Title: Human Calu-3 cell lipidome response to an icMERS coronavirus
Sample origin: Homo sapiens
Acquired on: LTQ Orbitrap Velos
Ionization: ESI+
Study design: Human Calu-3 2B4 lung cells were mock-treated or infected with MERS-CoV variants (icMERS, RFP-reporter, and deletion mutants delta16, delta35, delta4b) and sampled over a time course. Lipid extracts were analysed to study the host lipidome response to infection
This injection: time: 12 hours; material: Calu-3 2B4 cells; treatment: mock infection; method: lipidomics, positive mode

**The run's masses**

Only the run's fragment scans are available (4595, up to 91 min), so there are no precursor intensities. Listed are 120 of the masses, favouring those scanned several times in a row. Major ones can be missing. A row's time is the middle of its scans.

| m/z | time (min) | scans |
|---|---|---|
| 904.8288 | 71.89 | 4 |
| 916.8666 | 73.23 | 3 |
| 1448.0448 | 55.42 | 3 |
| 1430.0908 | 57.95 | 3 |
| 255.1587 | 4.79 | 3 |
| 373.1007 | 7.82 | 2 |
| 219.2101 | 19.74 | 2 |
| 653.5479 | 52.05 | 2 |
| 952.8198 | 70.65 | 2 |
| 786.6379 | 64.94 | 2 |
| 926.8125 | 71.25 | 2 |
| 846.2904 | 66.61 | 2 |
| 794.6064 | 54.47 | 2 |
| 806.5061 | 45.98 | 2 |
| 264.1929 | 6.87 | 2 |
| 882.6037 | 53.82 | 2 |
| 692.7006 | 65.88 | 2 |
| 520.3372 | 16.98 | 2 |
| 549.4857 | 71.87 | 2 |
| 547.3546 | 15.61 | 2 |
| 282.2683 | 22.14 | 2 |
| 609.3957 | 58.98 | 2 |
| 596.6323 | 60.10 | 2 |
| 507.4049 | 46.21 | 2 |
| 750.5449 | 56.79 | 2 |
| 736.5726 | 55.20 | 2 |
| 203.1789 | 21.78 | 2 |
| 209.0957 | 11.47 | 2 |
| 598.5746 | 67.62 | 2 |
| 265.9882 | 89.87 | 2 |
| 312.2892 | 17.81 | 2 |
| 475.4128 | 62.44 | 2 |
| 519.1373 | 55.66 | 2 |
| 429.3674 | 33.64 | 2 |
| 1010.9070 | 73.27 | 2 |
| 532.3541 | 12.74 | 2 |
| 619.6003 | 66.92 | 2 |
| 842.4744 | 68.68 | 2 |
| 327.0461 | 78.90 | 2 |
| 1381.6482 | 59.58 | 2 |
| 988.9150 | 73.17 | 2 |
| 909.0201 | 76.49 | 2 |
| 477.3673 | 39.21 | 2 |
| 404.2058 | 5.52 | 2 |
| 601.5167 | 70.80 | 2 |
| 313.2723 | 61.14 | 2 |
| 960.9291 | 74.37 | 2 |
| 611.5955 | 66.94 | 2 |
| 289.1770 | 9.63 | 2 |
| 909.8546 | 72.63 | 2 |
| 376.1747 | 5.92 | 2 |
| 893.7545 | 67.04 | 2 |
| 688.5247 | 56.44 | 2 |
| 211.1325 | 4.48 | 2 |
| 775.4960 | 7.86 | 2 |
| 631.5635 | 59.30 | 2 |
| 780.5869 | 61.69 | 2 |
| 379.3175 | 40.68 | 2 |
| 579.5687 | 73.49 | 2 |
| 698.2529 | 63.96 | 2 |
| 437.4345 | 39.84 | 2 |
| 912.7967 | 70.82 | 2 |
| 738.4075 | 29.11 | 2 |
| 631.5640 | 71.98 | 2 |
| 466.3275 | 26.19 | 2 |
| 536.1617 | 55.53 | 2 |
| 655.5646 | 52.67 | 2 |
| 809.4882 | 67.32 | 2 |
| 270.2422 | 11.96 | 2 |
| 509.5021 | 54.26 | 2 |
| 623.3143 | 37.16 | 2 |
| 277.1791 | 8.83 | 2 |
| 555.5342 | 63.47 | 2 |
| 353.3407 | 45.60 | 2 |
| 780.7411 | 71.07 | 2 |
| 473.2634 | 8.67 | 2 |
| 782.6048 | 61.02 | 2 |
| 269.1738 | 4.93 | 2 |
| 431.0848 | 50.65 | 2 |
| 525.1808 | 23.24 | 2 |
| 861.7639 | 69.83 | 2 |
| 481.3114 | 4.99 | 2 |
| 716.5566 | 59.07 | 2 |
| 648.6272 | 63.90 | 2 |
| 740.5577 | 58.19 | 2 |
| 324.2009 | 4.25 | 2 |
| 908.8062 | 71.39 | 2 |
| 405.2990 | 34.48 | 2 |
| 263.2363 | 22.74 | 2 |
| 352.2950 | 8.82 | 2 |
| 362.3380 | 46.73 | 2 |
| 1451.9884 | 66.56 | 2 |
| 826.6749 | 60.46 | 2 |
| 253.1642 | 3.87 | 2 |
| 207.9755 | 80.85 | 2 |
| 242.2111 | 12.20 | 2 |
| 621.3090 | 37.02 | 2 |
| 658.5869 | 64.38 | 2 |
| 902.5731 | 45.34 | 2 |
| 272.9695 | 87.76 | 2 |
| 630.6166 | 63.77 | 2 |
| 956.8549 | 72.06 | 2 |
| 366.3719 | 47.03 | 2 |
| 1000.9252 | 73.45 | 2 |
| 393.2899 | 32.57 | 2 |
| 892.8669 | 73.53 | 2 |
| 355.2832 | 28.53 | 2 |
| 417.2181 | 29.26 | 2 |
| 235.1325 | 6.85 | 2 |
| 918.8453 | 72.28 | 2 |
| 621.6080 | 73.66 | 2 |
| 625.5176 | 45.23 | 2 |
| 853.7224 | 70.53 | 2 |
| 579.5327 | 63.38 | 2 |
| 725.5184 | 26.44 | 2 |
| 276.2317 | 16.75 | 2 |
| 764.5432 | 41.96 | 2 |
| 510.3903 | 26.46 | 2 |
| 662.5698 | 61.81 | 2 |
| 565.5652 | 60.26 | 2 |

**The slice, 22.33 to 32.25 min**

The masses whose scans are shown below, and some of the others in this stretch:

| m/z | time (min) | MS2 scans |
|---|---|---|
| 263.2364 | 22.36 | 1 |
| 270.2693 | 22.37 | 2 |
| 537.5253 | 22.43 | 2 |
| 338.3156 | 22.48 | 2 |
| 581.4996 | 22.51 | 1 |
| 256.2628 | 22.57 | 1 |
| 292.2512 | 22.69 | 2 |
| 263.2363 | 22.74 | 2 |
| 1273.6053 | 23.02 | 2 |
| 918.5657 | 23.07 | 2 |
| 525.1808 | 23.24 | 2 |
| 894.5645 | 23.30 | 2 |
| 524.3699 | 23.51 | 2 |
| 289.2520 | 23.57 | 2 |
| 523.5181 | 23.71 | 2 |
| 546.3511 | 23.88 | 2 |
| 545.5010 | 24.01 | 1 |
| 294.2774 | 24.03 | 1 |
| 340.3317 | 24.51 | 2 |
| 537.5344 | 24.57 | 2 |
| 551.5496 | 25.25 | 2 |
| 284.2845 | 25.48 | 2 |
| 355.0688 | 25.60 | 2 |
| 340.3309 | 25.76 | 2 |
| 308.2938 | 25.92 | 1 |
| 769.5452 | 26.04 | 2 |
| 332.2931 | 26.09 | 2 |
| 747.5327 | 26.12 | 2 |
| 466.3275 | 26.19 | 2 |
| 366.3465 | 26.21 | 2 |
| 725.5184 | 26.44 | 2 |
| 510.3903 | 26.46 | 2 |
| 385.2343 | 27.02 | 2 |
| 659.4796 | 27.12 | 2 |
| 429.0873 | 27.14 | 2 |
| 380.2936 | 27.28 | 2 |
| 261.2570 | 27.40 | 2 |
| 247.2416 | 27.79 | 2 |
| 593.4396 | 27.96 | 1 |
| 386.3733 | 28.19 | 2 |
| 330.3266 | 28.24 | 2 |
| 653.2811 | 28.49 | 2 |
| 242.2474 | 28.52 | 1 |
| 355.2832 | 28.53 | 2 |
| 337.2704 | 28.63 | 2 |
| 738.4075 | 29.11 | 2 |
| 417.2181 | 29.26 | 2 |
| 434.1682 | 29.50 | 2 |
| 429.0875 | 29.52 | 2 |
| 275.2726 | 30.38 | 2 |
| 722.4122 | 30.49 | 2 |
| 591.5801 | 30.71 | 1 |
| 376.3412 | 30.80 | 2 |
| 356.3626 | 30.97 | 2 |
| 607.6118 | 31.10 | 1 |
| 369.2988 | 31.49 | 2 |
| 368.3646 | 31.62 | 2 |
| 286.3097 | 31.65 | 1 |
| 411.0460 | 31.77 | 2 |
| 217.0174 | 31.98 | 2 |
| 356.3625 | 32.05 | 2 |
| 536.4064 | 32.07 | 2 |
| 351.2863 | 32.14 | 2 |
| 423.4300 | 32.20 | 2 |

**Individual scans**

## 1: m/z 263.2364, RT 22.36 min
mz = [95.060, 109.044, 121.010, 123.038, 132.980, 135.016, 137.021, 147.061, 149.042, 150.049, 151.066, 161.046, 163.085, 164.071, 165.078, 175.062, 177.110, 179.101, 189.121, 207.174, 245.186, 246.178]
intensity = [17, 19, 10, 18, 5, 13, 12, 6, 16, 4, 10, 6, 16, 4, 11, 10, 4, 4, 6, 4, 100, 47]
Composition C18H31O+; not identified further. A better scan would help confirm this. Some main peaks are unassigned, so the spectrum may be mixed.

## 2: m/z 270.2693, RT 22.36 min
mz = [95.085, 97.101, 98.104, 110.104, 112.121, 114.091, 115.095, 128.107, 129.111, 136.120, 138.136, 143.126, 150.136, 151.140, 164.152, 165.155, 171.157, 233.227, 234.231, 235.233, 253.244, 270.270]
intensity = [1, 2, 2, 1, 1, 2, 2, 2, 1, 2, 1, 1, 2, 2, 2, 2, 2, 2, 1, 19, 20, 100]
Neutral losses: NH3 to 253.244, H2O + NH3 to 235.233.

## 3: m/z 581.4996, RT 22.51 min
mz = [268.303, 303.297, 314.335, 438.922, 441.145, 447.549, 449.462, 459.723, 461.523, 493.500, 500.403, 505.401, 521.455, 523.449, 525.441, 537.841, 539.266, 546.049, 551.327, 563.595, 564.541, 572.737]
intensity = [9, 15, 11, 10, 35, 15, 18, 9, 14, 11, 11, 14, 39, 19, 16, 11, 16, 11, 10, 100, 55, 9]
Tentative composition C36H66N2NaO2+. This ion alone may not settle the call.

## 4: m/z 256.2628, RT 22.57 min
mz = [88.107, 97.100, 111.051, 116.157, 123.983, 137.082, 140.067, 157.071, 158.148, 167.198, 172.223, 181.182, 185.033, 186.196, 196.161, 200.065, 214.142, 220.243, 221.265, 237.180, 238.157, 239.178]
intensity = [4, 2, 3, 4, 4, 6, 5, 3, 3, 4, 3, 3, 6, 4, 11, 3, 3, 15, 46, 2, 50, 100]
Tentative composition C16H34NO+. Some main peaks are unassigned, so the spectrum may be mixed.

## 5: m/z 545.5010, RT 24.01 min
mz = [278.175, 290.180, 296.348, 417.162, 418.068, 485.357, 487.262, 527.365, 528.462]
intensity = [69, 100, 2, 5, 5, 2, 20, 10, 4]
Tentative composition C33H66N2NaO2+. This ion alone may not settle the call.

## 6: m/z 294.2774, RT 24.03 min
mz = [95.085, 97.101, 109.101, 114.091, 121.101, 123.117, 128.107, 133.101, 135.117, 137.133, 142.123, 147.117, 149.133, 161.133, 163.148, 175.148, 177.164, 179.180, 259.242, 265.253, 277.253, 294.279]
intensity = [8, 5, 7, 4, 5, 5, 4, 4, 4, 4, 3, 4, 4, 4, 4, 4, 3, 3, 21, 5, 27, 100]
Likely the lipid FA 19:2 amide (C19H35NO, [M+H]+).
Peak formulas, by exact mass:
  294.279: C19H36NO+ (precursor)
  277.253: C19H33O+ (loss of NH3)
  265.253: C18H33O+ (loss of CH3N)
  259.242: C19H31+ (loss of H2O + NH3)
  179.180: C13H23+ (loss of C6H13NO)
  177.164: C13H21+ (loss of C6H15NO)
  163.148: C12H19+ (loss of C7H17NO)
  161.133: C12H17+
  149.133: C11H17+ (loss of C8H19NO)
  147.117: C11H15+
  142.123: C8H16NO+ (loss of C11H20)
  137.133: C10H17+ (loss of C9H19NO)
  135.117: C10H15+ (loss of C9H21NO)
  133.101: C10H13+
  128.107: C7H14NO+ (loss of C12H22)
  123.117: C9H15+ (loss of C10H21NO)
  121.101: C9H13+ (loss of C10H23NO)
  114.091: C6H12NO+ (loss of C13H24)
  109.101: C8H13+ (loss of C11H23NO)
  97.101: C7H13+ (loss of C12H23NO)
  95.085: C7H11+ (loss of C12H25NO)

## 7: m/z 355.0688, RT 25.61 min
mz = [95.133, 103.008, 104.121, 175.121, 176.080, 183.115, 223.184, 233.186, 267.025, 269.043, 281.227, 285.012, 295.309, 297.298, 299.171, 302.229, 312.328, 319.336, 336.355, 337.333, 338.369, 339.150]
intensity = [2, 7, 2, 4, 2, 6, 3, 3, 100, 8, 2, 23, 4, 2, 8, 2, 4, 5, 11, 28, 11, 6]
Likely siloxane background ion. A better scan would help confirm this.

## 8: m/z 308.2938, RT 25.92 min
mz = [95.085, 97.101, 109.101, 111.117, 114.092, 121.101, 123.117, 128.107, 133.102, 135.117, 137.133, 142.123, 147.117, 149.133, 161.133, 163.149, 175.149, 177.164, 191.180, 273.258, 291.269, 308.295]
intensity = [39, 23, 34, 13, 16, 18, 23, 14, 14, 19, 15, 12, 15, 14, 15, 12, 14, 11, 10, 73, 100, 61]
Likely the lipid FA 20:2 amide (C20H37NO, [M+H]+).
Peak formulas, by exact mass:
  308.295: C20H38NO+ (precursor)
  291.269: C20H35O+ (loss of NH3)
  273.258: C20H33+ (loss of H2O + NH3)
  191.180: C14H23+ (loss of C6H15NO)
  177.164: C13H21+ (loss of C7H17NO)
  163.149: C12H19+ (loss of C8H19NO)
  161.133: C12H17+
  149.133: C11H17+ (loss of C9H21NO)
  147.117: C11H15+
  142.123: C8H16NO+ (loss of C12H22)
  137.133: C10H17+ (loss of C10H21NO)
  135.117: C10H15+ (loss of C10H23NO)
  133.102: C10H13+
  128.107: C7H14NO+ (loss of C13H24)
  123.117: C9H15+ (loss of C11H23NO)
  121.101: C9H13+ (loss of C11H25NO)
  114.092: C6H12NO+ (loss of C14H26)
  111.117: C8H15+ (loss of C12H23NO)
  109.101: C8H13+ (loss of C12H25NO)
  97.101: C7H13+
  95.085: C7H11+

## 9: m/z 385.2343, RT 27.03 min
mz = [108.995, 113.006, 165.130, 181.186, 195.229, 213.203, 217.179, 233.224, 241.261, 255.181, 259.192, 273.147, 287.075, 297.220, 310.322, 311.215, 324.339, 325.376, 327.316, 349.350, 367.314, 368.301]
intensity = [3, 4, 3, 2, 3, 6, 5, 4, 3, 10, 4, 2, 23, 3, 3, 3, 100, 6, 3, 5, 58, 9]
Composition C22H34NaO4+; not identified further. A better scan would help confirm this.

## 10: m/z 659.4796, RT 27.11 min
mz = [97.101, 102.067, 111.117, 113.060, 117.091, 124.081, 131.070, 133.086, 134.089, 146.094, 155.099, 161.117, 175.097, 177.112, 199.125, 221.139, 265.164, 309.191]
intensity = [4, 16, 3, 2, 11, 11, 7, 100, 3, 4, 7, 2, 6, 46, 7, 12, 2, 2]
By mass alone: 133.086 C6H13O3+, 131.070 C6H11O3+, 117.091 C6H13O2+.

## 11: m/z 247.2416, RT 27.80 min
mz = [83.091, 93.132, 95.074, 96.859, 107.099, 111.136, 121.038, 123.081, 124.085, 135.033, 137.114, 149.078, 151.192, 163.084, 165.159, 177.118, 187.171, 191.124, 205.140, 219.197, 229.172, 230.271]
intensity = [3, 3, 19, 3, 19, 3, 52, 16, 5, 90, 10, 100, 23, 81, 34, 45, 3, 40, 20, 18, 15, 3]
Composition C18H31+; not identified further. A better scan would help confirm this. Some main peaks are unassigned, so the spectrum may be mixed.

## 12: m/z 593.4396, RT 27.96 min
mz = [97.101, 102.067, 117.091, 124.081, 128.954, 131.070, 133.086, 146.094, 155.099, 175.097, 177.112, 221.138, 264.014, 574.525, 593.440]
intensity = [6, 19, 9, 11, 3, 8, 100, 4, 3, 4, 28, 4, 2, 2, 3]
Candidate ion formulas, none certain: C35H61O7+ 0.79. The first would be C35H60O7 as [M+H]+. Under C35H61O7+: peaks explained: 131.070 C6H11O3+, 117.091 C6H13O2+, 97.101 C7H13+.

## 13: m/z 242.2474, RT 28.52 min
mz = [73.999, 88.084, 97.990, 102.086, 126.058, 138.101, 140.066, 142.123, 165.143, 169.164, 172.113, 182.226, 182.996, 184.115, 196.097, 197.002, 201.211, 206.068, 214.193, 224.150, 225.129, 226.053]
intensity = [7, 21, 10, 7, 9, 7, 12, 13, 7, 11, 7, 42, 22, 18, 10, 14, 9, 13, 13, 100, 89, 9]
Tentative composition C15H32NO+. A better scan would help confirm this. Some main peaks are unassigned, so the spectrum may be mixed.

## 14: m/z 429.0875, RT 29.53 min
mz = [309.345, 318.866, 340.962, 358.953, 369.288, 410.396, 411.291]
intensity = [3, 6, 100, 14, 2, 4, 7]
Likely siloxane background ion. A better scan would help confirm this.

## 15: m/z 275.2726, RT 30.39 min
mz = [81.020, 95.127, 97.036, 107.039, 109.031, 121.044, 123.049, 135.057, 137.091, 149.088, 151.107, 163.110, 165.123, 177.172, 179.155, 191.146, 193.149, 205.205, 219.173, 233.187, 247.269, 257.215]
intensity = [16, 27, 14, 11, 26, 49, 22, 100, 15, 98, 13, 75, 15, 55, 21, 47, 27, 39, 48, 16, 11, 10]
Composition C20H35+; not identified further. A better scan would help confirm this. Some main peaks are unassigned, so the spectrum may be mixed.

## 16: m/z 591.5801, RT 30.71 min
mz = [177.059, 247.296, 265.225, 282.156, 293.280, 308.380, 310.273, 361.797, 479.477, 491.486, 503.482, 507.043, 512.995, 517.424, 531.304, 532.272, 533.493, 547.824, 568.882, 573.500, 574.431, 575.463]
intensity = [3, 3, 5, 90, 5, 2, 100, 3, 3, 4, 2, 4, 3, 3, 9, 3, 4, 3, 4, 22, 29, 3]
Tentative composition C38H75N2O2+. Some main peaks are unassigned, so the spectrum may be mixed.

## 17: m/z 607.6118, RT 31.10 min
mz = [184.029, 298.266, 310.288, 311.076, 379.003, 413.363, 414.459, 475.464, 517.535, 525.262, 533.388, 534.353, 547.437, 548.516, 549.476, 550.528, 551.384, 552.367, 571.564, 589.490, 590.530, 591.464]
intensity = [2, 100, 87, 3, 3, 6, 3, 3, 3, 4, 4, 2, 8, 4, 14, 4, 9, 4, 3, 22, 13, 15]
Candidate ion formulas, none certain: C39H79N2O2+ 0.11.

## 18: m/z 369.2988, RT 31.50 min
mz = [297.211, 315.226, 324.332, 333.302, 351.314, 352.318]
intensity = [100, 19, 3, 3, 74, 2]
Tentative composition C22H41O4+. A better scan would help confirm this. Some main peaks are unassigned, so the spectrum may be mixed.

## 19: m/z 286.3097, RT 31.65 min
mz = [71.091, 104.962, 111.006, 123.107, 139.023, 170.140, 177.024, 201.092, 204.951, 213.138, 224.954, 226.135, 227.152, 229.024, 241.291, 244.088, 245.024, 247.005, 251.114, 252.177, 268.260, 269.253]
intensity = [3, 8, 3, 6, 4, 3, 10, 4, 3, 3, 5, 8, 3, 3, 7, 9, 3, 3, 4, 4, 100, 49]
Tentative composition C18H40NO+. Some main peaks are unassigned, so the spectrum may be mixed.

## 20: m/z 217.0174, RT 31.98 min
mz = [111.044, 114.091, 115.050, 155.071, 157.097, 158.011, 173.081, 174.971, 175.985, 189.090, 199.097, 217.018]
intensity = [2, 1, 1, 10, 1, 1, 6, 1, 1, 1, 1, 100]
By mass alone: 111.044 C6H7O2+.

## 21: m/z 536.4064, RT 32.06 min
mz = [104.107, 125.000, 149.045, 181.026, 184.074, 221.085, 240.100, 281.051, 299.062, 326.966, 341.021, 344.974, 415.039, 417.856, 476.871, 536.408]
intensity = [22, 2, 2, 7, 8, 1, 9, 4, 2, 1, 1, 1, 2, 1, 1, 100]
By mass alone: 104.107 C5H14NO+. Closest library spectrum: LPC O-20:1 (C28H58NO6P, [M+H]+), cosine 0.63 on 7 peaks; too weak to name it.

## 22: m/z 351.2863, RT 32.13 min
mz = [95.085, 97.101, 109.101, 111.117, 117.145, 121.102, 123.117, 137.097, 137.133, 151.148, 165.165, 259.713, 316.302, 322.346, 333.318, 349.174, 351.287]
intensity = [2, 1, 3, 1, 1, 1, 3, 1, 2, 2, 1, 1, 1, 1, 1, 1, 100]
Tentative composition C20H40NaO3+. This ion alone may not settle the call.
Peak formulas, by exact mass:
  351.287: C20H40NaO3+ (precursor)
  165.165: C12H21+
  151.148: C11H19+
  137.133: C10H17+
  137.097: C9H13O+
  123.117: C9H15+
  121.102: C9H13+
  111.117: C8H15+
  109.101: C8H13+
  97.101: C7H13+
  95.085: C7H11+

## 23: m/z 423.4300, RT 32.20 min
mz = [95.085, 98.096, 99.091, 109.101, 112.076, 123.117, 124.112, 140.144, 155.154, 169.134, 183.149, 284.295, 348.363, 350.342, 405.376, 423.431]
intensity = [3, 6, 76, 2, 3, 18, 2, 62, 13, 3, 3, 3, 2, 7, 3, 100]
[M+H]+ of C27H54N2O; a weak lead is N-(2,2,6,6-tetramethylpiperidin-4-yl)octadecanamide, CCCCCCCCCCCCCCCCCC(=O)NC1CC(C)(C)NC(C)(C)C1 or something close to it.
Peak formulas, by exact mass:
  423.431: C27H55N2O+ (precursor)
  350.342: C23H44NO+ (loss of C4H11N)
  183.149: C10H19N2O+
  169.134: C9H17N2O+
  155.154: C9H19N2+
  140.144: C9H18N+
  123.117: C9H15+
  99.091: C5H11N2+
  98.096: C6H12N+

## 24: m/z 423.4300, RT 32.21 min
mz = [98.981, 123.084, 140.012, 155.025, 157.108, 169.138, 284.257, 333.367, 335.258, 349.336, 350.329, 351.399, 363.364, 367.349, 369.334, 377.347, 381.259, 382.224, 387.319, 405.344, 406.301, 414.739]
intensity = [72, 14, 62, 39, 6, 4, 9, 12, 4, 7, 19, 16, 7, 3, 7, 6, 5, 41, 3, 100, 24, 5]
Tentative composition C27H55N2O+. A better scan would help confirm this. Some main peaks are unassigned, so the spectrum may be mixed.

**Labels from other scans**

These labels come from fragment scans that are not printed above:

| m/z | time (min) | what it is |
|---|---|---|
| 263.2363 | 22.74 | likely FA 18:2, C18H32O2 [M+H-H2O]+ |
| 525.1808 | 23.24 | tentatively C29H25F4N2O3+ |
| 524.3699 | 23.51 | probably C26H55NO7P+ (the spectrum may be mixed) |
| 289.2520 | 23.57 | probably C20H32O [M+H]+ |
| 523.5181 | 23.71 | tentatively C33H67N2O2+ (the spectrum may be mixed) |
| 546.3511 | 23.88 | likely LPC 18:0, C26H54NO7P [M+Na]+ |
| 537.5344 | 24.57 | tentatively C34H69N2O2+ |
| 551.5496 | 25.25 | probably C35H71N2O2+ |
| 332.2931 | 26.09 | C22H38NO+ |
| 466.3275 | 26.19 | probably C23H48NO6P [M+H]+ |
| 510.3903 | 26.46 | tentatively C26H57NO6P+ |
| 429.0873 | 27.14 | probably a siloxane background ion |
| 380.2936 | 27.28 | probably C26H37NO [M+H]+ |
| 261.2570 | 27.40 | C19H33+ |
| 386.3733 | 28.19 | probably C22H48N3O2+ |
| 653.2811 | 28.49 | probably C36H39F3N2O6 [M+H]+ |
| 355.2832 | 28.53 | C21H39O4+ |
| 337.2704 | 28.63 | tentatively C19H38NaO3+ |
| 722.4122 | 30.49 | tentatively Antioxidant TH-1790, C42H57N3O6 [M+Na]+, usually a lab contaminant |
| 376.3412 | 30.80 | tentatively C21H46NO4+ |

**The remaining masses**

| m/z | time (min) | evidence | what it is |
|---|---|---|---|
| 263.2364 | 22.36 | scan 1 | probably C18H31O+ (the spectrum may be mixed) |
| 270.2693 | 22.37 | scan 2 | not assigned |
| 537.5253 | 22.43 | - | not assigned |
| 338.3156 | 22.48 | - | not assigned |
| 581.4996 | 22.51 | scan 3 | tentatively C36H66N2NaO2+ |
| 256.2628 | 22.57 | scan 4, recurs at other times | tentatively C16H34NO+ (the spectrum may be mixed) (perhaps background, or a peak's tail) |
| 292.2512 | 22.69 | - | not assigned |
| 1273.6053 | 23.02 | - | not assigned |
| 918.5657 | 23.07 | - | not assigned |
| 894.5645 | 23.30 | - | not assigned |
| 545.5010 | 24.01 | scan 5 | tentatively C33H66N2NaO2+ |
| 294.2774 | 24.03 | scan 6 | likely FA 19:2 amide, C19H35NO [M+H]+ |
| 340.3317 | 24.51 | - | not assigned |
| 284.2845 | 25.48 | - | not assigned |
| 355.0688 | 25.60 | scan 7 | probably a siloxane background ion |
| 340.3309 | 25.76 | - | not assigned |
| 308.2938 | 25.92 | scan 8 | likely FA 20:2 amide, C20H37NO [M+H]+ |
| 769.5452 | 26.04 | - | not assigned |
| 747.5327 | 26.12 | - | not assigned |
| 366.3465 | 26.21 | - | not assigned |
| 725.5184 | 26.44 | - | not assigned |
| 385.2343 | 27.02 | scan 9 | probably C22H34NaO4+ |
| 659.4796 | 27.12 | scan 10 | not assigned |
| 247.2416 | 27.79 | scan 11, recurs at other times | probably C18H31+ (the spectrum may be mixed) (perhaps background, or a peak's tail) |
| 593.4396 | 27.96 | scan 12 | not assigned |
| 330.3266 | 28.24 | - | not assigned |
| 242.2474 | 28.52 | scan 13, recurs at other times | tentatively C15H32NO+ (the spectrum may be mixed) (perhaps background, or a peak's tail) |
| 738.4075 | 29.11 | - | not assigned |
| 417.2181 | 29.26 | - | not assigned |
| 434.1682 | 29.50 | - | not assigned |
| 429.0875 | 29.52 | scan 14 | probably a siloxane background ion |
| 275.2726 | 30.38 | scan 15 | probably C20H35+ (the spectrum may be mixed) |
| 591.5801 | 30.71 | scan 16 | tentatively C38H75N2O2+ (the spectrum may be mixed) |
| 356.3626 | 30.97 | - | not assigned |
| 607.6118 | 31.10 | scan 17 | not assigned |
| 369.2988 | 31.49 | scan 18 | tentatively C22H41O4+ (the spectrum may be mixed) |
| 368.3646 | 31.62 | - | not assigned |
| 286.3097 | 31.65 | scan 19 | tentatively C18H40NO+ (the spectrum may be mixed) |
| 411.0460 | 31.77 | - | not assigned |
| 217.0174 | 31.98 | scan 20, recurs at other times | not assigned (perhaps background, or a peak's tail) |
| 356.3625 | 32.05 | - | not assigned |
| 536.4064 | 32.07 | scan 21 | not assigned |
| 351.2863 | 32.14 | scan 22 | tentatively C20H40NaO3+ |
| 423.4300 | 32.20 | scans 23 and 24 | tentatively N-(2,2,6,6-tetramethylpiperidin-4-yl)octadecanamide or an isomer, C27H54N2O [M+H]+, usually a lab contaminant |